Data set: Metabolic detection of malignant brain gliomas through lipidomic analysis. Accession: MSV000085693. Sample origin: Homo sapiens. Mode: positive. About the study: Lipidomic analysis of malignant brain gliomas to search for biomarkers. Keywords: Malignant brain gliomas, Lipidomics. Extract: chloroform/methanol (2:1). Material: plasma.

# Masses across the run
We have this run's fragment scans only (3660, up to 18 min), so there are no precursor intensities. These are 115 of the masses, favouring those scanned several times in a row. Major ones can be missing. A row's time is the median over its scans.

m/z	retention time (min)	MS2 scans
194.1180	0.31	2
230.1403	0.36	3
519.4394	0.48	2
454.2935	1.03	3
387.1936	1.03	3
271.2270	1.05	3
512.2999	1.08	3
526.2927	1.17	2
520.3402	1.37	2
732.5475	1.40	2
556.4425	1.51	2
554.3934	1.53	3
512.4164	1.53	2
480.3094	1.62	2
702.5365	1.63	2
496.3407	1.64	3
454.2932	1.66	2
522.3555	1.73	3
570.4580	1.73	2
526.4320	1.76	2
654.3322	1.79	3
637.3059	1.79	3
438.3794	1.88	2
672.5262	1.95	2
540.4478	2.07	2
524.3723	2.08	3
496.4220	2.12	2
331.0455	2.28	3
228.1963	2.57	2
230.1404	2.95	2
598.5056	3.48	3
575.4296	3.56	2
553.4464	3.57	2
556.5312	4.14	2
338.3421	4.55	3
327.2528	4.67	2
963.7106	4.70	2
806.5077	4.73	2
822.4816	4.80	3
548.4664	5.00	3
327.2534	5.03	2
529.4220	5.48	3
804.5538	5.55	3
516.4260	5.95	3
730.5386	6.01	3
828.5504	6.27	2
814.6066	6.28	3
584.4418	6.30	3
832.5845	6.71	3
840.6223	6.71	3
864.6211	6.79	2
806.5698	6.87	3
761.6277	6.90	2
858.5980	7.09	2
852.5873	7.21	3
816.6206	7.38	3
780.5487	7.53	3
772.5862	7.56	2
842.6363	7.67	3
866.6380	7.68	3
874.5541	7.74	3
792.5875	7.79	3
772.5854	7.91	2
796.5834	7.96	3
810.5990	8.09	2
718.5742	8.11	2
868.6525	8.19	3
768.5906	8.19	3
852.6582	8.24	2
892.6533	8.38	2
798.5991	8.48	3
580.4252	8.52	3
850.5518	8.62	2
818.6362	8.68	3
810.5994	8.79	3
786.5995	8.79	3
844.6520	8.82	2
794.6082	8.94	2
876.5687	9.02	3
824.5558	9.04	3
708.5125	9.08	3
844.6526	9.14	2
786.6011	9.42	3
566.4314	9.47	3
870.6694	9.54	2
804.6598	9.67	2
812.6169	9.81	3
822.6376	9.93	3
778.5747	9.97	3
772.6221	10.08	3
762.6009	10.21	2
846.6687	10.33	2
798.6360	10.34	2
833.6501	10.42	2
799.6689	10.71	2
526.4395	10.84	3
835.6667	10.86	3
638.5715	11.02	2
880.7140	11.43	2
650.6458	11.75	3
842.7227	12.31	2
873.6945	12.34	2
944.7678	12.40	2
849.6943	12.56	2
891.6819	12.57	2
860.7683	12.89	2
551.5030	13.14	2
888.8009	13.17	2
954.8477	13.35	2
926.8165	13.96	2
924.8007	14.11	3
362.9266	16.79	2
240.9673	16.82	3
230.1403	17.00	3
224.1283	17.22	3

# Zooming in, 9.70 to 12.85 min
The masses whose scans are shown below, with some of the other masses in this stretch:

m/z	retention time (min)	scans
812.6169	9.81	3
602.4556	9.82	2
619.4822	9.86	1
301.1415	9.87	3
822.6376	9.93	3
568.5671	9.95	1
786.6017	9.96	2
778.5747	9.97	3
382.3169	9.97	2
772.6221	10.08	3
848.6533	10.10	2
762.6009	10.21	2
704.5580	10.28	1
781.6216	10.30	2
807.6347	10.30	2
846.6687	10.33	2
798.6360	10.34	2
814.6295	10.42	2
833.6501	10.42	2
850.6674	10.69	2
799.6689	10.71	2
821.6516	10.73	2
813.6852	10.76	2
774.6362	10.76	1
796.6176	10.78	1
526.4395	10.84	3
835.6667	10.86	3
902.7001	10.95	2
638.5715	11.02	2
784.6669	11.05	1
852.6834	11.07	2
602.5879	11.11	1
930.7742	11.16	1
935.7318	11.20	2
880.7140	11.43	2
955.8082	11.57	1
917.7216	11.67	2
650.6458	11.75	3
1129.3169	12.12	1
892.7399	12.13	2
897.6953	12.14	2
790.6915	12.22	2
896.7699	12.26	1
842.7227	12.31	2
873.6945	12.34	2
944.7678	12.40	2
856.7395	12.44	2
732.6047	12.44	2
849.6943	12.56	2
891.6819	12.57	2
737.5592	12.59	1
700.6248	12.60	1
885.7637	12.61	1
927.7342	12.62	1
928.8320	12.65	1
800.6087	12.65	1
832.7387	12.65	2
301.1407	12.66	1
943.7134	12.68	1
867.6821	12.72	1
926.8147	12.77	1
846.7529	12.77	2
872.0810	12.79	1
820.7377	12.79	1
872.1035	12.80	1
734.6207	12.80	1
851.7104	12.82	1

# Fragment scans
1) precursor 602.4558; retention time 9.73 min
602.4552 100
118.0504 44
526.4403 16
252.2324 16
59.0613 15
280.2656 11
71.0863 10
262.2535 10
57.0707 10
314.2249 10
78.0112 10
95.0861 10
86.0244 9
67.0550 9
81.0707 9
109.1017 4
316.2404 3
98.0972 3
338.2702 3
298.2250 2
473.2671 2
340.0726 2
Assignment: Small ions: 118.0504 C4H8NO3+, 109.1017 C8H13+, 98.0972 C6H12N+, 95.0861 C7H11+, 86.0244 C3H4NO2+, 81.0707 C6H9+, 71.0863 C5H11+, 67.0550 C5H7+, 59.0613 C2H7N2+, 57.0707 C4H9+. Tentative formulas, best first: C40H60NO3+, score 0.26. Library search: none.

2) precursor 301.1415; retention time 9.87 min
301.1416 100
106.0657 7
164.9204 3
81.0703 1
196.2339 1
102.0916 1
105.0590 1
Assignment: Ion formula probably C16H22NaO4+. May be an in-source fragment.

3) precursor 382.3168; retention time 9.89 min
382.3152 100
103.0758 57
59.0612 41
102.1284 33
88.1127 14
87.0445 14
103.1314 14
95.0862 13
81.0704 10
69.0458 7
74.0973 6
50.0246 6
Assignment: Small ions: 103.0758 C5H11O2+, 102.1284 C6H16N+, 95.0862 C7H11+, 88.1127 C5H14N+, 87.0445 C4H7O2+, 81.0704 C6H9+, 74.0973 C4H12N+, 69.0458 C3H5N2+, 59.0612 C2H7N2+. Tentative formulas, best first: C20H40N5O2+, score 0.09. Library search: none.

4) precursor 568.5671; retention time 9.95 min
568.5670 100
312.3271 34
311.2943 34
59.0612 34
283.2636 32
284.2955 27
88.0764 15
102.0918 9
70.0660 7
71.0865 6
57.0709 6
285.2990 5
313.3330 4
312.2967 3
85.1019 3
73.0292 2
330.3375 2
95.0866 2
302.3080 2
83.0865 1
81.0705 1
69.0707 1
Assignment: The ion is C36H74NO3+. Estimated probability 0.99.
Peak formulas, by exact mass: m/z 57.0709 C4H9+ | m/z 71.0865 C5H11+ | m/z 73.0292 C3H5O2+ | m/z 81.0705 C6H9+ | m/z 83.0865 C6H11+ | m/z 85.1019 C6H13+ | m/z 95.0866 C7H11+ | m/z 283.2636 C18H35O2+ | m/z 284.2955 C18H38NO+ | m/z 302.3080 C18H40NO2+ | m/z 311.2943 C20H39O2+ | m/z 312.3271 C20H42NO+ | m/z 330.3375 C20H44NO2+ | m/z 568.5670 precursor

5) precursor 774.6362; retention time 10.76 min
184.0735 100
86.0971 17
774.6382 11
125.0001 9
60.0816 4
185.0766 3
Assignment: Level 3: PC O-36:1 | C44H88NO7P | [M+H]+.
Peak formulas, by exact mass: m/z 86.0971 C5H12N+ | m/z 125.0001 C2H6O4P+ | m/z 184.0735 C5H15NO4P+ | m/z 774.6382 precursor

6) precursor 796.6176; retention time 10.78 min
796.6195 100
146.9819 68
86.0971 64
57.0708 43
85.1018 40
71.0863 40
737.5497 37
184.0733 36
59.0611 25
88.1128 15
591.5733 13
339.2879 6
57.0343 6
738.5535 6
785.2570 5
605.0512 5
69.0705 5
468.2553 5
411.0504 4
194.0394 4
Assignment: Appears at about the same time as scan 5, and the two masses fit one molecule, C44H88NO7P, as [M+H]+ there and [M+Na]+ here. Lipid PC O-36:1 (C44H88NO7P, [M+Na]+); chains and positions are not fixed. Another ion of the same compound would help confirm this. Estimated probability 0.91.
Peak formulas, by exact mass: m/z 57.0343 C3H5O+ | m/z 57.0708 C4H9+ | m/z 69.0705 C5H9+ | m/z 71.0863 C5H11+ | m/z 85.1018 C6H13+ | m/z 86.0971 C5H12N+ | m/z 88.1128 C5H14N+ | m/z 146.9819 C2H5NaO4P+ | m/z 339.2879 C19H40NaO3+ | m/z 737.5497 C41H79NaO7P+ loss of C3H9N | m/z 796.6195 precursor

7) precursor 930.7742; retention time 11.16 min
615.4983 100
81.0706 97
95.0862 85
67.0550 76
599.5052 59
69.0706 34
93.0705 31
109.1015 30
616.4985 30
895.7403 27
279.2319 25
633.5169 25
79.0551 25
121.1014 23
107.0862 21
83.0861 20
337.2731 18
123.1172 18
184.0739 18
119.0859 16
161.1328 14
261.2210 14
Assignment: The ion is C57H104NO8+. Estimated probability 0.94.
Peak formulas, by exact mass: m/z 67.0550 C5H7+ | m/z 69.0706 C5H9+ | m/z 79.0551 C6H7+ | m/z 81.0706 C6H9+ | m/z 83.0861 C6H11+ | m/z 93.0705 C7H9+ | m/z 95.0862 C7H11+ | m/z 107.0862 C8H11+ | m/z 109.1015 C8H13+ | m/z 119.0859 C9H11+ | m/z 121.1014 C9H13+ | m/z 123.1172 C9H15+ | m/z 161.1328 C12H17+ | m/z 279.2319 C18H31O2+ | m/z 599.5052 C39H67O4+ | m/z 615.4983 C39H67O5+ | m/z 616.4985 C38H66NO5+ | m/z 895.7403 C57H99O7+ loss of H2O + NH3

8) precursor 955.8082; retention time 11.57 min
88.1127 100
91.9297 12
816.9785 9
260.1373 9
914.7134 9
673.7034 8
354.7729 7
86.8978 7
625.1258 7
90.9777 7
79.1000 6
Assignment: The ion is C59H107N2O7+. Another ion of the same compound would help confirm this. Estimated probability 0.93.
Peak formulas, by exact mass: m/z 88.1127 C5H14N+ | m/z 673.7034 C45H89N2O+

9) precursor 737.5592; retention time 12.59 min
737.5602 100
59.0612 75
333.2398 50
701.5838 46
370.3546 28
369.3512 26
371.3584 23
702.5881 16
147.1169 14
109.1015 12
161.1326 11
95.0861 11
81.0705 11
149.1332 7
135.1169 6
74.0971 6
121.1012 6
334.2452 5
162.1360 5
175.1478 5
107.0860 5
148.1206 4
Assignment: Precursor loses HCl to 701.5838. Small ions: 161.1326 C12H17+, 149.1332 C11H17+, 147.1169 C11H15+, 135.1169 C10H15+, 121.1012 C9H13+, 109.1015 C8H13+, 107.0860 C8H11+, 95.0861 C7H11+, 81.0705 C6H9+, 74.0971 C4H12N+, 59.0612 C2H7N2+. No formula scored well. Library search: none.

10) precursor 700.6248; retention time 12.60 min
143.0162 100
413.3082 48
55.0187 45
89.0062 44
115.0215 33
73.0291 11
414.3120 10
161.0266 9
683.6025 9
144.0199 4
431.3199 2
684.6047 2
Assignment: Ion formula probably C42H86NO4S+. Estimated probability 0.58.
Peak formulas, by exact mass: m/z 55.0187 C3H3O+ | m/z 73.0291 C3H5O2+ | m/z 89.0062 C3H5OS+ | m/z 115.0215 C5H7OS+ | m/z 143.0162 C6H7O2S+ | m/z 683.6025 C42H83O4S+ loss of NH3
Chance of each structure for C42H82O4S [M+NH4]+: CC(C)CCCCCCCCCCCCCCCOC(=O)CCSCCC(=O)OCCCCCCCCCCCCCCCC(C)C: 0.20 | octadecyl 3-(3-octadecoxy-3-oxopropyl)sulfanylpropanoate, CCCCCCCCCCCCCCCCCCOC(=O)CCSCCC(=O)OCCCCCCCCCCCCCCCCCC: 0.11 | CCCCCCCCC(CCCCCCCC)COC(=O)CCSCCC(=O)OCC(CCCCCCCC)CCCCCCCC: 0.07 | none of these: 0.62

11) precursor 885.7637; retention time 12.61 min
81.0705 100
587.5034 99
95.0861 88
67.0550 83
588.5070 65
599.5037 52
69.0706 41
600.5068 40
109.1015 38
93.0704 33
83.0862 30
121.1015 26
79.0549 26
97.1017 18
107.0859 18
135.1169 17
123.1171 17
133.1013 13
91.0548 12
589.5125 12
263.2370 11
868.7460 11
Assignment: Small ions: 135.1169 C10H15+, 133.1013 C10H13+, 123.1171 C9H15+, 121.1015 C9H13+, 109.1015 C8H13+, 107.0859 C8H11+, 97.1017 C7H13+, 95.0861 C7H11+, 93.0704 C7H9+, 91.0548 C7H7+, 83.0862 C6H11+, 81.0705 C6H9+, 79.0549 C6H7+, 69.0706 C5H9+, 67.0550 C5H7+. No formula scored well. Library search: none.

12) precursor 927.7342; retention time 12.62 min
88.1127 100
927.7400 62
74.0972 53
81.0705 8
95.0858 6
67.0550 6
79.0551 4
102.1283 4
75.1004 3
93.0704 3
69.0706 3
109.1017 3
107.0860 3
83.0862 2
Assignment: Ion formula probably C59H98NaO6+. What was isolated is the M+2 isotope of that ion.

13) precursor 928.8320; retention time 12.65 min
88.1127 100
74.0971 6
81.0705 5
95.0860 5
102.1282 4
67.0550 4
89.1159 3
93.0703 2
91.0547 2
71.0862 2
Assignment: Ion formula probably C59H110NO6+. Estimated probability 0.80.
Peak formulas, by exact mass: m/z 67.0550 C5H7+ | m/z 81.0705 C6H9+ | m/z 95.0860 C7H11+

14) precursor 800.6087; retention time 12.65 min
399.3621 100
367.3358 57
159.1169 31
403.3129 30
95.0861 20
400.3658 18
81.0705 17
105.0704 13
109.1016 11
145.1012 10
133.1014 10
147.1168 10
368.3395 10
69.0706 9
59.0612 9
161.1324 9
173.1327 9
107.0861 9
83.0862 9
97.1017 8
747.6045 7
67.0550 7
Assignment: Small ions: 173.1327 C13H17+, 161.1324 C12H17+, 159.1169 C12H15+, 147.1168 C11H15+, 145.1012 C11H13+, 133.1014 C10H13+, 109.1016 C8H13+, 107.0861 C8H11+, 105.0704 C8H9+, 97.1017 C7H13+, 95.0861 C7H11+, 83.0862 C6H11+, 81.0705 C6H9+, 69.0706 C5H9+, 67.0550 C5H7+, 59.0612 C2H7N2+. No formula scored well. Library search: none.

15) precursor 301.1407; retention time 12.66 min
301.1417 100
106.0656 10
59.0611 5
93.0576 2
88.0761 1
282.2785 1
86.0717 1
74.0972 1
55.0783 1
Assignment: Ion formula probably C16H22NaO4+. This scan alone may not settle the call.

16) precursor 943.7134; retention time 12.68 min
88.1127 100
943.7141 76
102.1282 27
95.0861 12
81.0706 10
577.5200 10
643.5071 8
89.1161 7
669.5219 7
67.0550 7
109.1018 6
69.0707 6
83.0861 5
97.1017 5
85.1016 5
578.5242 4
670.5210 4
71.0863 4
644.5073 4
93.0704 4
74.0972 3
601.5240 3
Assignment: The ion is C59H100KO6+. Another ion of the same compound would help confirm this. Much of the strong signal is not assigned to this ion.

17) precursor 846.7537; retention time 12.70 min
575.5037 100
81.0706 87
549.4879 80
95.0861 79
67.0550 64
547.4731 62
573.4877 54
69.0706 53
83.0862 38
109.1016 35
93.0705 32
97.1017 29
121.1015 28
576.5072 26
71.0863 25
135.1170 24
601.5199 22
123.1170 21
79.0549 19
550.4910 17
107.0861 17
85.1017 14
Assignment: triacylglycerol; TG 50:3; C53H96O6; [M+NH4]+.
Peak formulas, by exact mass: m/z 67.0550 C5H7+ | m/z 69.0706 C5H9+ | m/z 71.0863 C5H11+ | m/z 79.0549 C6H7+ | m/z 81.0706 C6H9+ | m/z 83.0862 C6H11+ | m/z 85.1017 C6H13+ | m/z 93.0705 C7H9+ | m/z 95.0861 C7H11+ | m/z 97.1017 C7H13+ | m/z 107.0861 C8H11+ | m/z 109.1016 C8H13+ | m/z 121.1015 C9H13+ | m/z 123.1170 C9H15+ | m/z 135.1170 C10H15+ | m/z 547.4731 C35H63O4+ | m/z 549.4879 C35H65O4+ | m/z 573.4877 C37H65O4+ | m/z 575.5037 C37H67O4+ | m/z 601.5199 C39H69O4+

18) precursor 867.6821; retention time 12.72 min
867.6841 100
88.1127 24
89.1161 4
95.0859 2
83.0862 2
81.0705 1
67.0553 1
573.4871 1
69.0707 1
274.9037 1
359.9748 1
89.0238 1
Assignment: Appears at about the same time as scan 17, and the two masses fit one molecule, C53H96O6, as [M+NH4]+ there and [M+K]+ here. The ion is then C53H96KO6+.

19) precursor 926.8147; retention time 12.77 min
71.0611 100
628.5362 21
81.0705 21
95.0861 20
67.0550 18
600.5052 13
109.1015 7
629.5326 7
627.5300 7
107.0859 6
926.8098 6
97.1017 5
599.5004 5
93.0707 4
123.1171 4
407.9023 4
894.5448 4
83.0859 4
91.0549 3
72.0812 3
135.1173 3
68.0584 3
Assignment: The ion is C59H108NO6+. This scan alone may not settle the call. Much of the strong signal is not assigned to this ion.

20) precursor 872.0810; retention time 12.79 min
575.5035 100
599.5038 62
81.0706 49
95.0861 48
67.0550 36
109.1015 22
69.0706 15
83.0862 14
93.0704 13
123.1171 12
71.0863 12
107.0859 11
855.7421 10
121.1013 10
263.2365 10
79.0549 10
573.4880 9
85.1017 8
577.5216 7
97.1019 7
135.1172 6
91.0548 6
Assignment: Small ions: 135.1172 C10H15+, 123.1171 C9H15+, 121.1013 C9H13+, 109.1015 C8H13+, 107.0859 C8H11+, 97.1019 C7H13+, 95.0861 C7H11+, 93.0704 C7H9+, 91.0548 C7H7+, 85.1017 C6H13+, 83.0862 C6H11+, 81.0706 C6H9+, 79.0549 C6H7+, 71.0863 C5H11+, 69.0706 C5H9+, 67.0550 C5H7+. No formula scored well. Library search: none.

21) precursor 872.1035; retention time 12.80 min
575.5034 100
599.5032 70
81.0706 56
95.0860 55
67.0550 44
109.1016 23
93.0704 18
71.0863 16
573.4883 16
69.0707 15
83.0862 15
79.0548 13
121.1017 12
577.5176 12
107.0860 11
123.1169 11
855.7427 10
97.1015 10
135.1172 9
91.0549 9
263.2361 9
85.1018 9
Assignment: Small ions: 135.1172 C10H15+, 123.1169 C9H15+, 121.1017 C9H13+, 109.1016 C8H13+, 107.0860 C8H11+, 97.1015 C7H13+, 95.0860 C7H11+, 93.0704 C7H9+, 91.0549 C7H7+, 85.1018 C6H13+, 83.0862 C6H11+, 81.0706 C6H9+, 79.0548 C6H7+, 71.0863 C5H11+, 69.0707 C5H9+, 67.0550 C5H7+. No formula scored well. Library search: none.

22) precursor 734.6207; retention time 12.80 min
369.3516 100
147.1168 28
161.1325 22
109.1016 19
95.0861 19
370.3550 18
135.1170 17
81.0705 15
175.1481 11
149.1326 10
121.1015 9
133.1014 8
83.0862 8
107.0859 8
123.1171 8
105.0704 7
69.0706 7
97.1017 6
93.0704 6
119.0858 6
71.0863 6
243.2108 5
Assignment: Small ions: 161.1325 C12H17+, 149.1326 C11H17+, 147.1168 C11H15+, 135.1170 C10H15+, 133.1014 C10H13+, 123.1171 C9H15+, 121.1015 C9H13+, 119.0858 C9H11+, 109.1016 C8H13+, 107.0859 C8H11+, 105.0704 C8H9+, 97.1017 C7H13+, 95.0861 C7H11+, 93.0704 C7H9+, 83.0862 C6H11+, 81.0705 C6H9+, 71.0863 C5H11+, 69.0706 C5H9+. No formula scored well. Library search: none.

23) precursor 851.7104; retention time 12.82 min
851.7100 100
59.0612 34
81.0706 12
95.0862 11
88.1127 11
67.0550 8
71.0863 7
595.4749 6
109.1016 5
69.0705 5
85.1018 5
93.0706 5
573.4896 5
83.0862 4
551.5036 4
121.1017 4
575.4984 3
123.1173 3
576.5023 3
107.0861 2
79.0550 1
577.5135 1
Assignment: Comes out with scan 17, and together they fit one molecule, C53H96O6, as [M+NH4]+ there and [M+Na]+ here. That would make the ion C53H96NaO6+.
Peak formulas, by exact mass: m/z 67.0550 C5H7+ | m/z 69.0705 C5H9+ | m/z 71.0863 C5H11+ | m/z 79.0550 C6H7+ | m/z 81.0706 C6H9+ | m/z 83.0862 C6H11+ | m/z 85.1018 C6H13+ | m/z 93.0706 C7H9+ | m/z 95.0862 C7H11+ | m/z 107.0861 C8H11+ | m/z 109.1016 C8H13+ | m/z 121.1017 C9H13+ | m/z 123.1173 C9H15+ | m/z 595.4749 C37H64NaO4+ | m/z 851.7100 precursor

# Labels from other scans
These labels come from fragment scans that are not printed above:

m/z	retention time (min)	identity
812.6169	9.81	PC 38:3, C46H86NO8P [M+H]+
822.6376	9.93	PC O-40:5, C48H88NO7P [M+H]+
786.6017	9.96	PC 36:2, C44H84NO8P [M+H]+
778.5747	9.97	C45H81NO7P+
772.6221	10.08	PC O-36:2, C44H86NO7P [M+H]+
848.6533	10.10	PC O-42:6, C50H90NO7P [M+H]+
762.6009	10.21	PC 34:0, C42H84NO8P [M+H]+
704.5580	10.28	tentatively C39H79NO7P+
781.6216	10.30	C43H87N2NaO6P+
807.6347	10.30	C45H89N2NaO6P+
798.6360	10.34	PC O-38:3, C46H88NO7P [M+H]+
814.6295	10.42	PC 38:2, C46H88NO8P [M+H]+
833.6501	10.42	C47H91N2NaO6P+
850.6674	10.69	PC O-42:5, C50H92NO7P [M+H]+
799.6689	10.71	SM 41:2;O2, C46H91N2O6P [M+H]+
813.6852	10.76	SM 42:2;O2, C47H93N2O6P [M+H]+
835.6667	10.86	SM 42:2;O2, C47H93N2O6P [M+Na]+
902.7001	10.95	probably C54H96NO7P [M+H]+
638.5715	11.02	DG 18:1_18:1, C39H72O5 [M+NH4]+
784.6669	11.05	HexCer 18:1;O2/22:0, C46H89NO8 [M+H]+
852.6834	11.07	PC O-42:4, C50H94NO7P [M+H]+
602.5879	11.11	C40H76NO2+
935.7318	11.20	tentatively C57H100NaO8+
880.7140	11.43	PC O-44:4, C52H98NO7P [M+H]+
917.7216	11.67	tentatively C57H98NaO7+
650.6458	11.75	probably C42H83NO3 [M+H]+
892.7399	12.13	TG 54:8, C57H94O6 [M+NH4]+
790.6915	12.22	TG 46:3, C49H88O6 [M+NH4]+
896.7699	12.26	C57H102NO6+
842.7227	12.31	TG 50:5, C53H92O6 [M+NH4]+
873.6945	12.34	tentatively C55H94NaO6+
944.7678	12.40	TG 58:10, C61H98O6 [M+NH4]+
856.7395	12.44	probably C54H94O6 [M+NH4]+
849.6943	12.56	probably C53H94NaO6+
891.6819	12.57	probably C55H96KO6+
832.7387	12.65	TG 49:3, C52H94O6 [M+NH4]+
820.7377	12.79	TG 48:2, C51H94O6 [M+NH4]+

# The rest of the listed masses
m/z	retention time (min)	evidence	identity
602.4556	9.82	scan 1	unassigned
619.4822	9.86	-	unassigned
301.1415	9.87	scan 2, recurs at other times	tentatively C16H22NaO4+ (perhaps background, or a peak's tail)
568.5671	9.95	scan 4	C36H74NO3+
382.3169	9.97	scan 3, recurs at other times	unassigned (perhaps background, or a peak's tail)
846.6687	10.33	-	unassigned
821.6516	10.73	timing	probably [M+Na]+ of the molecule that gives 799.6689 (SM 41:2;O2)
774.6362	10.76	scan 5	PC O-36:1, C44H88NO7P [M+H]+
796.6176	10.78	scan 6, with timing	probably [M+Na]+ of the molecule that gives 774.6362 (PC O-36:1)
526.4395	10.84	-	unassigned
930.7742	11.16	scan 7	C57H104NO8+
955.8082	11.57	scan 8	probably C59H107N2O7+
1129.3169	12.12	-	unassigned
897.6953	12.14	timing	probably [M+Na]+ of the molecule that gives 892.7399 (TG 54:8)
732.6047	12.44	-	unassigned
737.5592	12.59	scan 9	unassigned
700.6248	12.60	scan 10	tentatively C42H86NO4S+
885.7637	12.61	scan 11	unassigned
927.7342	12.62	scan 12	perhaps an isotope peak of C59H98NaO6+
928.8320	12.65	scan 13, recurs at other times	tentatively C59H110NO6+ (perhaps background, or a peak's tail)
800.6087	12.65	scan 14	unassigned
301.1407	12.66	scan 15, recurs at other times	tentatively C16H22NaO4+ (perhaps background, or a peak's tail)
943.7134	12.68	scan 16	probably C59H100KO6+ (the spectrum may be mixed)
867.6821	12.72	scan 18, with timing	probably [M+K]+ of the molecule that gives 846.7529 (TG 50:3)
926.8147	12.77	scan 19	probably C59H108NO6+ (the spectrum may be mixed)
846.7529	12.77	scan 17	TG 50:3, C53H96O6 [M+NH4]+
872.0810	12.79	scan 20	unassigned
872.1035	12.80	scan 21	unassigned
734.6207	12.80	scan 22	unassigned
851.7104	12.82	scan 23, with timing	probably [M+Na]+ of the molecule that gives 846.7529 (TG 50:3)

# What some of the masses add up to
- At 10.71 min, 2 masses probably come from one molecule, SM 41:2;O2 (C46H91N2O6P): 799.6689 [M+H]+ and 821.6516 [M+Na]+.
- At 10.76 min, 2 masses probably come from one molecule, PC O-36:1 (C44H88NO7P): 774.6362 [M+H]+ and 796.6176 [M+Na]+.
- At 12.13 min, 2 masses probably come from one molecule, TG 54:8 (C57H94O6): 892.7399 [M+NH4]+ and 897.6953 [M+Na]+.
- At 12.77 min, 3 masses probably come from one molecule, TG 50:3 (C53H96O6): 846.7529 [M+NH4]+, 851.7104 [M+Na]+ and 867.6821 [M+K]+.